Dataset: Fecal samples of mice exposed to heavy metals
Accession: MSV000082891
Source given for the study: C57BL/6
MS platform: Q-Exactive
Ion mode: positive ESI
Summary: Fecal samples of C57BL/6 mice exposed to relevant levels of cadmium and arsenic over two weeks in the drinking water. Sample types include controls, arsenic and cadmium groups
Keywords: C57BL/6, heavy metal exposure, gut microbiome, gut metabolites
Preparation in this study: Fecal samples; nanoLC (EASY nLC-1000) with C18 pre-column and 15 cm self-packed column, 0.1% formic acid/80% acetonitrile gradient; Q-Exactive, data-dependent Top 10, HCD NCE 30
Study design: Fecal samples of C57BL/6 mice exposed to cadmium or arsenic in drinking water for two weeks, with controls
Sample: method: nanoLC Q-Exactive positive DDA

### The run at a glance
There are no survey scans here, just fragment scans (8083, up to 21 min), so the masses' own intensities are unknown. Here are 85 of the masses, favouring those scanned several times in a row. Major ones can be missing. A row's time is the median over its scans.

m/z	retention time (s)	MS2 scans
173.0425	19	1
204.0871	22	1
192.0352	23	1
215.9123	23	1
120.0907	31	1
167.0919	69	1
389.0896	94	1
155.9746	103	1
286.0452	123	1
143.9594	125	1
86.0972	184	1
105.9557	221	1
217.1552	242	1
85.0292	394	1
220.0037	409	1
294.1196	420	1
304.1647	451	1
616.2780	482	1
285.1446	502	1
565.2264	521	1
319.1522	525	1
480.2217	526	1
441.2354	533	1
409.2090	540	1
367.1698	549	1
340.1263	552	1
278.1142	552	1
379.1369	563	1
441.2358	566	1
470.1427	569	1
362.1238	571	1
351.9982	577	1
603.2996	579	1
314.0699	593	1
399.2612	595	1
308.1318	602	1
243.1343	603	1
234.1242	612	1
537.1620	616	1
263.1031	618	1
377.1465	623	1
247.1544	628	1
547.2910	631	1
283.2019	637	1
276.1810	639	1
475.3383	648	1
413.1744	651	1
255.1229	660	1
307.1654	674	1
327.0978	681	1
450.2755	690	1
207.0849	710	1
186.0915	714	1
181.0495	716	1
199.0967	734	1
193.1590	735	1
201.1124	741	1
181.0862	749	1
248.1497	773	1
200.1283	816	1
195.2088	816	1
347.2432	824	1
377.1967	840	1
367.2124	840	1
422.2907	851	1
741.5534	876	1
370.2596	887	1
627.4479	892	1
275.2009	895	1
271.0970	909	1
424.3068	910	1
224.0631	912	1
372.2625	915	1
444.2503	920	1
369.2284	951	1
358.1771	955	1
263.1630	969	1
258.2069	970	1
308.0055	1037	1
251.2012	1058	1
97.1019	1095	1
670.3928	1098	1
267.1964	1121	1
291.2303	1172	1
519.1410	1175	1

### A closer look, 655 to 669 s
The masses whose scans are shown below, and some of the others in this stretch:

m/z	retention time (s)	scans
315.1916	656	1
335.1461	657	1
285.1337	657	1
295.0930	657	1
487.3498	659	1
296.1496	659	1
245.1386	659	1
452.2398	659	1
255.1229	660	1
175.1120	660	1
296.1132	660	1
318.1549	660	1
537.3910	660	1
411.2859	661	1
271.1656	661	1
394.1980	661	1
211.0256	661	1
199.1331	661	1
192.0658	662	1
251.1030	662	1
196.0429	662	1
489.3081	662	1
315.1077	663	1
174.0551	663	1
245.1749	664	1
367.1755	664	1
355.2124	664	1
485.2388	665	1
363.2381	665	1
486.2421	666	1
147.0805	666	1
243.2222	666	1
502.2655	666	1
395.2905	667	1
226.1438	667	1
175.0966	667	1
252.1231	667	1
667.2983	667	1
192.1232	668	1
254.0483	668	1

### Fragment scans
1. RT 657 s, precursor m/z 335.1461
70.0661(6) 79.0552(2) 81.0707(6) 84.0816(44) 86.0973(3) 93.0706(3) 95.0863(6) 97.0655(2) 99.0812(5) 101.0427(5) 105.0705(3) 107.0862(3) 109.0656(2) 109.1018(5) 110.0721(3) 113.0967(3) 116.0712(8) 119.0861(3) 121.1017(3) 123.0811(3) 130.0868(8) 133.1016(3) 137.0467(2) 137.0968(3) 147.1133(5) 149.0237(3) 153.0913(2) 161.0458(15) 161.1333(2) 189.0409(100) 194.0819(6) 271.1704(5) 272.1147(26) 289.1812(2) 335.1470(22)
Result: [M+H]+ of C14H26N2O3S2; best candidate, uncertain: Lipoyllysine, NC(CCCCNC(=O)CCCCC1CCSS1)C(=O)O. (p = 0.69). Class: Dithiolanes.
Structure candidates for C14H26N2O3S2 [M+H]+, most likely first: Lipoyllysine, NC(CCCCNC(=O)CCCCC1CCSS1)C(=O)O: 0.69; 6-amino-2-[5-(dithiolan-3-yl)pentanoylamino]hexanoic acid, NCCCCC(NC(=O)CCCCC1CCSS1)C(=O)O: 0.04; other: 0.27
Peak formulas, by exact mass: m/z 335.1470 C14H27N2O3S2+ (precursor); m/z 272.1147 C13H22NOS2+ loss of CH5NO2; m/z 189.0409 C8H13OS2+; m/z 161.0458 C7H13S2+; m/z 147.1133 C6H15N2O2+; m/z 130.0868 C6H12NO2+; m/z 116.0712 C5H10NO2+; m/z 109.1018 C8H13+; m/z 101.0427 C5H9S+; m/z 99.0812 C6H11O+; m/z 95.0863 C7H11+; m/z 84.0816 C5H10N+; m/z 81.0707 C6H9+; m/z 70.0661 C4H8N+

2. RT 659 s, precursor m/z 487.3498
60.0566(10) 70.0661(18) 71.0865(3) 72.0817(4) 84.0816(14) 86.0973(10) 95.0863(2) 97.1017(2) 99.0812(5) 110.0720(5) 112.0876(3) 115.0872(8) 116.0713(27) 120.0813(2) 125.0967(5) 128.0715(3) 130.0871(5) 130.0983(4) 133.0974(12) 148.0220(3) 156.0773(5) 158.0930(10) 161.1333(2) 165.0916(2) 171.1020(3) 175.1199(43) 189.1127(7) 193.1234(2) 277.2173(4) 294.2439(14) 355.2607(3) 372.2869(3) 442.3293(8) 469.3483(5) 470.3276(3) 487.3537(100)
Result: Neutral losses: CH3NO to 442.3293. By mass alone: 161.1333 C12H17+, 158.0930 C6H12N3O2+, 156.0773 C6H10N3O2+, 133.0974 C5H13N2O2+, 130.0983 C5H12N3O+, 130.0871 C6H12NO2+, 128.0715 C6H10NO2+, 125.0967 C8H13O+, 120.0813 C8H10N+, 116.0713 C5H10NO2+, 115.0872 C5H11N2O+, 112.0876 C5H10N3+, 110.0720 C5H8N3+, 99.0812 C6H11O+, 97.1017 C7H13+, 95.0863 C7H11+, 86.0973 C5H12N+, 84.0816 C5H10N+, 72.0817 C4H10N+, 71.0865 C5H11+, 70.0661 C4H8N+. Often a marker: 86.0973 (leucine or isoleucine immonium), 84.0816 (lysine or pipecolate immonium), 70.0661 (proline immonium); isomers are possible. Candidate ion formulas, none certain: C24H47N4O6+ 0.14.

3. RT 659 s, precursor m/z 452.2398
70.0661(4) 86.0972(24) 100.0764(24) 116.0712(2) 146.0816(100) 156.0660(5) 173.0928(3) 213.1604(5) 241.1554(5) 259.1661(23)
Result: Ion C22H34N3O7+, likely [M+H]+ of C22H33N3O7; structure open. (p = 0.90). Class: Carboxylic acids and derivatives.
Peak formulas, by exact mass: m/z 259.1661 C12H23N2O4+; m/z 241.1554 C12H21N2O3+; m/z 213.1604 C11H21N2O2+; m/z 156.0660 C7H10NO3+; m/z 146.0816 C6H12NO3+; m/z 100.0764 C5H10NO+; m/z 86.0972 C5H12N+

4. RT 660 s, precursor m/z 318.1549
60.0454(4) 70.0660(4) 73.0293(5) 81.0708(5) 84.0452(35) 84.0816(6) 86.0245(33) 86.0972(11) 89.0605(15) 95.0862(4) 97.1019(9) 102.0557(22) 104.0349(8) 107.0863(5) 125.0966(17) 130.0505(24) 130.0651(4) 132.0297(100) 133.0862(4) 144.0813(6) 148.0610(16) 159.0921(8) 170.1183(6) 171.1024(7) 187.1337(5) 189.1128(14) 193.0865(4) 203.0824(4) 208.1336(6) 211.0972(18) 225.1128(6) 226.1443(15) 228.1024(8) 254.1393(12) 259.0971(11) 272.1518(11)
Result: Ion C14H24NO7+, likely [M+H]+ of C14H23NO7; structure open. (p = 0.84). Class: Carboxylic acids and derivatives.
Peak formulas, by exact mass: m/z 272.1518 C13H22NO5+ loss of CH2O2; m/z 254.1393 C13H20NO4+ loss of CH2O2 + H2O; m/z 228.1024 C14H14NO2+; m/z 226.1443 C12H20NO3+ loss of C2H4O4; m/z 225.1128 C12H17O4+ loss of C2H7NO3; m/z 211.0972 C11H15O4+; m/z 208.1336 C12H18NO2+; m/z 189.1128 C9H17O4+; m/z 187.1337 C10H19O3+; m/z 171.1024 C9H15O3+; m/z 170.1183 C9H16NO2+; m/z 148.0610 C5H10NO4+; m/z 144.0813 C10H10N+; m/z 133.0862 C6H13O3+; m/z 132.0297 C4H6NO4+; m/z 130.0651 C9H8N+; m/z 130.0505 C5H8NO3+; m/z 125.0966 C8H13O+; m/z 107.0863 C8H11+; m/z 104.0349 C3H6NO3+; m/z 102.0557 C4H8NO2+; m/z 97.1019 C7H13+; m/z 95.0862 C7H11+; m/z 89.0605 C4H9O2+; m/z 86.0972 C5H12N+; m/z 86.0245 C3H4NO2+; m/z 84.0816 C5H10N+; m/z 84.0452 C4H6NO+; m/z 81.0708 C6H9+; m/z 73.0293 C3H5O2+; m/z 70.0660 C4H8N+; m/z 60.0454 C2H6NO+

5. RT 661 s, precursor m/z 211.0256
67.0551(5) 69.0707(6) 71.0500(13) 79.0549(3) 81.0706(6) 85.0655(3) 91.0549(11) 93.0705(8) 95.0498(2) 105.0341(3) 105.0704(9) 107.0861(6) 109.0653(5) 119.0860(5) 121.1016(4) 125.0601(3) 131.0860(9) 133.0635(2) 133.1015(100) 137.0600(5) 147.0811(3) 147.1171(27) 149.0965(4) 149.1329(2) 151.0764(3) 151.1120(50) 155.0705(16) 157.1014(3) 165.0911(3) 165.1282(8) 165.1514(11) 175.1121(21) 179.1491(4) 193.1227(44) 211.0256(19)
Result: By mass alone: 91.0549 C7H7+, 71.0500 C4H7O+.

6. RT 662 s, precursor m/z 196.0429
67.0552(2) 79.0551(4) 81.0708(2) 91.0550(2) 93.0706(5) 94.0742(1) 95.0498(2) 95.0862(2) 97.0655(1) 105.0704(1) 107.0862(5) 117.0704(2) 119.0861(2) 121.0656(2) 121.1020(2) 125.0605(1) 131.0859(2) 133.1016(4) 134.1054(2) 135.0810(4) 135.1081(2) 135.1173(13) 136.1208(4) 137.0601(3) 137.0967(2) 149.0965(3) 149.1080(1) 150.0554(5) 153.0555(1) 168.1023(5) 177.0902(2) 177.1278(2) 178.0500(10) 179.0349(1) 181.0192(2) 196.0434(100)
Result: By mass alone: 121.0656 C8H9O+, 117.0704 C9H9+, 105.0704 C8H9+, 97.0655 C6H9O+, 95.0498 C6H7O+, 93.0706 C7H9+, 91.0550 C7H7+, 81.0708 C6H9+, 79.0551 C6H7+, 67.0552 C5H7+.

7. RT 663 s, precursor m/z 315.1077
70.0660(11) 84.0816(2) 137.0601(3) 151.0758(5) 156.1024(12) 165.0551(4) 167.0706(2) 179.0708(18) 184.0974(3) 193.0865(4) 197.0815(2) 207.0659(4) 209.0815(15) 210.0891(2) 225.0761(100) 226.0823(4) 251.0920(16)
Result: Neutral losses: CH2O2 + H2O to 251.0920. By mass alone: 70.0660 C4H8N+.

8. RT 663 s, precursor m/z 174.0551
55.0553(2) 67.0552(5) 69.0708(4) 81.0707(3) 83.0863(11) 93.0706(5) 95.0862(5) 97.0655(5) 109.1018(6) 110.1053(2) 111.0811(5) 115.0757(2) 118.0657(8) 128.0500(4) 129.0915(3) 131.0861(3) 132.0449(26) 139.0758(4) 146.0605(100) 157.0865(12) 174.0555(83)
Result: Composition C10H8NO2+; not identified further. (p = 0.98). Class: Indoles and derivatives. A better scan would help confirm this.
Structure candidates, most likely first: (2-oxo-2,3-dihydro-1H-indol-3-yl)acetic acid, O=C(O)CC1C(O)=Nc2ccccc21 as [M+H-H2O]+: 0.45; 1,8b-dihydrofuro[2,3-b]indol-2-one, O=C1CC2C(=Nc3ccccc32)O1 as [M+H]+: 0.03; other: 0.52
Peak formulas, by exact mass: m/z 174.0555 C10H8NO2+ (precursor); m/z 146.0605 C9H8NO+ loss of CO; m/z 132.0449 C8H6NO+ loss of C2H2O; m/z 118.0657 C8H8N+ loss of C2O2

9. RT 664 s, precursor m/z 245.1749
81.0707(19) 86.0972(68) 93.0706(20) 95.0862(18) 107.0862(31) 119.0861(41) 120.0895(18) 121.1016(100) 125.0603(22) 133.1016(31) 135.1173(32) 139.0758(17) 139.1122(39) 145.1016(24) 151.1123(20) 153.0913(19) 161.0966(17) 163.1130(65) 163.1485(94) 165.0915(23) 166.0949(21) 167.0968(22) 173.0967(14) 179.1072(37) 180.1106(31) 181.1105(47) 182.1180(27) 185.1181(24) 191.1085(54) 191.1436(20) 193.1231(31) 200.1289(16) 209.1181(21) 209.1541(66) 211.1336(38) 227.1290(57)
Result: Neutral losses: 2 H2O to 209.1541, 3 H2O to 191.1436. By mass alone: 95.0862 C7H11+, 86.0972 C5H12N+, 81.0707 C6H9+. Often a marker: 86.0972 (leucine or isoleucine immonium); isomers are possible.

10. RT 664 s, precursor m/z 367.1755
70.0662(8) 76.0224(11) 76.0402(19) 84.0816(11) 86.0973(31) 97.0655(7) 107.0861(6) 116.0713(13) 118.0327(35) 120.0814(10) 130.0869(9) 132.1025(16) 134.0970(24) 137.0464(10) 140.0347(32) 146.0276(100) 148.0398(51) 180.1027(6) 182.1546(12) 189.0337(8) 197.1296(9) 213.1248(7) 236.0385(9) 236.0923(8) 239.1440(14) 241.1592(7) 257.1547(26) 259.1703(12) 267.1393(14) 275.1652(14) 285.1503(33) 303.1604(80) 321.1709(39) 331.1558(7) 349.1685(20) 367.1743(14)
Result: Neutral losses: CH2O2 to 321.1709, CH2O2 + H2O to 303.1604. By mass alone: 140.0347 C6H6NO3+, 137.0464 C5H5N4O+, 134.0970 C9H12N+, 132.1025 C6H14NO2+, 130.0869 C6H12NO2+, 120.0814 C8H10N+, 116.0713 C5H10NO2+, 107.0861 C8H11+, 97.0655 C6H9O+, 86.0973 C5H12N+, 84.0816 C5H10N+, 76.0402 C2H6NO2+, 70.0662 C4H8N+. Often a marker: 86.0973 (leucine or isoleucine immonium); isomers are possible.

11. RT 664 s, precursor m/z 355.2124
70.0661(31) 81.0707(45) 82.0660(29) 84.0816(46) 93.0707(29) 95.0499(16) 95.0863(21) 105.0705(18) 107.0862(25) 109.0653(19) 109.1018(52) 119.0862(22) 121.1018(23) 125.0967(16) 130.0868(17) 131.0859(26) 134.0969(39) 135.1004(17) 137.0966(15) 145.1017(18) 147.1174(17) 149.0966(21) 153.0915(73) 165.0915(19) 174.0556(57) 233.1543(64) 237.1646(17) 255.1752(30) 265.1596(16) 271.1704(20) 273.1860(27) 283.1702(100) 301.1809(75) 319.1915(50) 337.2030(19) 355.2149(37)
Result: Neutral losses: H2O to 337.2030, 2 H2O to 319.1915, 3 H2O to 301.1809. By mass alone: 147.1174 C11H15+, 145.1017 C11H13+, 134.0969 C9H12N+, 131.0859 C10H11+, 130.0868 C6H12NO2+, 125.0967 C8H13O+, 121.1018 C9H13+, 119.0862 C9H11+, 109.1018 C8H13+, 109.0653 C7H9O+, 107.0862 C8H11+, 105.0705 C8H9+, 95.0863 C7H11+, 95.0499 C6H7O+, 93.0707 C7H9+, 84.0816 C5H10N+, 82.0660 C5H8N+, 81.0707 C6H9+, 70.0661 C4H8N+. Often a marker: 84.0816 (lysine or pipecolate immonium), 70.0661 (proline immonium); isomers are possible.

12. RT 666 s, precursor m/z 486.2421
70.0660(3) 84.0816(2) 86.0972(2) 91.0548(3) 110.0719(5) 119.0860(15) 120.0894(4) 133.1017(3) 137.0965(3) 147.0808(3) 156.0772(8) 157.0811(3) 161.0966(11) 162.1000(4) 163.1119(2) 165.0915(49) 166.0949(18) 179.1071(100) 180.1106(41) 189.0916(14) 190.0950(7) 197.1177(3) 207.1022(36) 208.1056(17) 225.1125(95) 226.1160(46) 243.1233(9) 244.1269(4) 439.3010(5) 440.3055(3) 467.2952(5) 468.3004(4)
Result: By mass alone: 156.0772 C6H10N3O2+, 119.0860 C9H11+, 110.0719 C5H8N3+.

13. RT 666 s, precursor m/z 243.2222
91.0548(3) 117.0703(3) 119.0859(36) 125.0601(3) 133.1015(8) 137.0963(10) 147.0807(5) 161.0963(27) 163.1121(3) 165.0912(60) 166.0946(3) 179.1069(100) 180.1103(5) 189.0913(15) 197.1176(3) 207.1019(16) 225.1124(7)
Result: Not annotated.

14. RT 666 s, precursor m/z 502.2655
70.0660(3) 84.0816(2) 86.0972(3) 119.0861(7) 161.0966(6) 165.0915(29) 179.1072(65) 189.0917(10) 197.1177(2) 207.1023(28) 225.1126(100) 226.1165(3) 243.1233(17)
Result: Best ion formula, uncertain: C24H40NO10+. This ion alone may not settle the call. (p = 0.62).
Peak formulas, by exact mass: m/z 243.1233 C12H19O5+; m/z 225.1126 C12H17O4+; m/z 207.1023 C12H15O3+; m/z 189.0917 C12H13O2+; m/z 179.1072 C11H15O2+; m/z 165.0915 C10H13O2+; m/z 161.0966 C11H13O+; m/z 119.0861 C9H11+

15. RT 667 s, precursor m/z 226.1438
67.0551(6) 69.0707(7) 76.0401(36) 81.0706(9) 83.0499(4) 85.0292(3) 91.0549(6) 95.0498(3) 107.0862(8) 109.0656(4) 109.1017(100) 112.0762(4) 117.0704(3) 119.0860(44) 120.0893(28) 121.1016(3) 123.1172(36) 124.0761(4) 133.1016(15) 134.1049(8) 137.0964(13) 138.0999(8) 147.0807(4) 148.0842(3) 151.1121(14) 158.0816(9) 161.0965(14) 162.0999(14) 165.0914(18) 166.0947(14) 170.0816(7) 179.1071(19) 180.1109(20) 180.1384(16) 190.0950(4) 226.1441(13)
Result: Ion C12H20NO3+, likely [M+H]+ of C12H19NO3; structure open. (p = 0.81). Class: Carboxylic acids and derivatives.
Peak formulas, by exact mass: m/z 226.1441 C12H20NO3+ (precursor); m/z 180.1384 C11H18NO+ loss of CH2O2; m/z 179.1071 C11H15O2+ loss of CH5NO; m/z 170.0816 C8H12NO3+ loss of C4H8; m/z 165.0914 C10H13O2+ loss of C2H7NO; m/z 161.0965 C11H13O+; m/z 158.0816 C7H12NO3+ loss of C5H8; m/z 151.1121 C10H15O+ loss of C2H5NO2; m/z 137.0964 C9H13O+ loss of C3H7NO2; m/z 133.1016 C10H13+ loss of C2H7NO3; m/z 123.1172 C9H15+; m/z 119.0860 C9H11+; m/z 109.1017 C8H13+; m/z 107.0862 C8H11+; m/z 91.0549 C7H7+; m/z 83.0499 C5H7O+; m/z 81.0706 C6H9+; m/z 76.0401 C2H6NO2+; m/z 69.0707 C5H9+; m/z 67.0551 C5H7+

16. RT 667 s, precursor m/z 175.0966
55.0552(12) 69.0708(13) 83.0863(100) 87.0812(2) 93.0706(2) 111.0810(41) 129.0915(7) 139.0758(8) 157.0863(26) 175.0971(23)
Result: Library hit: Suberic acid; C8H14O4; [M+H]+; O=C(O)CCCCCCC(=O)O. In shorthand, FA 8:1;O2. (Lipids and lipid-like molecules > Fatty Acyls).
Peak formulas, by exact mass: m/z 175.0971 C8H15O4+ (precursor); m/z 157.0863 C8H13O3+ loss of H2O; m/z 139.0758 C8H11O2+ loss of 2 H2O; m/z 129.0915 C7H13O2+ loss of CH2O2; m/z 111.0810 C7H11O+ loss of CH2O2 + H2O; m/z 93.0706 C7H9+; m/z 87.0812 C5H11O+ loss of C3H4O3; m/z 83.0863 C6H11+ loss of C2H4O4; m/z 69.0708 C5H9+; m/z 55.0552 C4H7+

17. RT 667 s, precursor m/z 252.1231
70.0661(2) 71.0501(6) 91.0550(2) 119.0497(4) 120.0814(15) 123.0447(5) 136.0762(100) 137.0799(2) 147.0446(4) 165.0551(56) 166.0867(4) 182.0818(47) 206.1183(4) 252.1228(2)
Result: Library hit: Tyr-C4:0; C13H17NO4; [M+H]+; CCCC(=O)NC(Cc1ccc(O)cc1)C(=O)O.
Peak formulas, by exact mass: m/z 252.1228 C13H18NO4+ (precursor); m/z 206.1183 C12H16NO2+ loss of CH2O2; m/z 182.0818 C9H12NO3+ (piece *NC(Cc1ccc(O)cc1)C(=O)O); m/z 166.0867 C9H12NO2+ loss of C4H6O2; m/z 165.0551 C9H9O3+ (piece *C(Cc1ccc(O)cc1)C(=O)O); m/z 147.0446 C9H7O2+; m/z 136.0762 C8H10NO+ tyrosine immonium; m/z 123.0447 C7H7O2+; m/z 120.0814 C8H10N+ phenylalanine immonium; m/z 119.0497 C8H7O+; m/z 91.0550 C7H7+ benzyl/tropylium; m/z 71.0501 C4H7O+ (piece *C(=O)CCC)

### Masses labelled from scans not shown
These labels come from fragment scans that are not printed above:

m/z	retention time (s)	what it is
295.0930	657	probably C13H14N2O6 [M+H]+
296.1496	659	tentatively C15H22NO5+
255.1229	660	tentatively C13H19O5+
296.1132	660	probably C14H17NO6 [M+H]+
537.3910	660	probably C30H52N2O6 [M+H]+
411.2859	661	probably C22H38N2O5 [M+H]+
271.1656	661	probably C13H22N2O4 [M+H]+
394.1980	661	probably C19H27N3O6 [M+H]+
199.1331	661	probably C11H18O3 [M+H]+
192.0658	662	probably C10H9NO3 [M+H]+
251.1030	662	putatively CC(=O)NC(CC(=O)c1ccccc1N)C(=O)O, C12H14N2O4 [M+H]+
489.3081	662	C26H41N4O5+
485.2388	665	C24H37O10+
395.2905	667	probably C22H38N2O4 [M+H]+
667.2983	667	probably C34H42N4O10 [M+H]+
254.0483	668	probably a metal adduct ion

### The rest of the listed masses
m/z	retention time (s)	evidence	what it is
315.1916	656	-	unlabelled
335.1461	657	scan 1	tentatively Lipoyllysine, C14H26N2O3S2 [M+H]+
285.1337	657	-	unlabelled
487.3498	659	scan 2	unlabelled
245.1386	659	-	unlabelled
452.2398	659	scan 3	probably C22H33N3O7 [M+H]+
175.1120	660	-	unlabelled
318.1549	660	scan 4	probably C14H23NO7 [M+H]+
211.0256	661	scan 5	unlabelled
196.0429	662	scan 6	unlabelled
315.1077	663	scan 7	unlabelled
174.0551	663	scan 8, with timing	probably [M+H-H2O]+ of the molecule that gives 192.0658 (C10H9NO3)
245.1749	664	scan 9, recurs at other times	unlabelled (perhaps background, or a peak's tail)
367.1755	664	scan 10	unlabelled
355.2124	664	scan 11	unlabelled
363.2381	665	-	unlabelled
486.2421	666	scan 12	unlabelled
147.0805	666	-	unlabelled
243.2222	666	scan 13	unlabelled
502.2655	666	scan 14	tentatively C24H40NO10+
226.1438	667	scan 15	probably C12H19NO3 [M+H]+
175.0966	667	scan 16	putatively Suberic acid, C8H14O4 [M+H]+
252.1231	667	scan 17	putatively Tyr-C4:0, C13H17NO4 [M+H]+
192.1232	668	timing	probably [M+NH4]+ of the molecule that gives 175.0966 (putatively Suberic acid)

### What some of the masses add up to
- At 662 s, 2 masses probably come from one molecule, C10H9NO3: 192.0658 [M+H]+ and 174.0551 [M+H-H2O]+.
- At 667 s, 2 masses probably come from one molecule, putatively Suberic acid (C8H14O4): 175.0966 [M+H]+ and 192.1232 [M+NH4]+.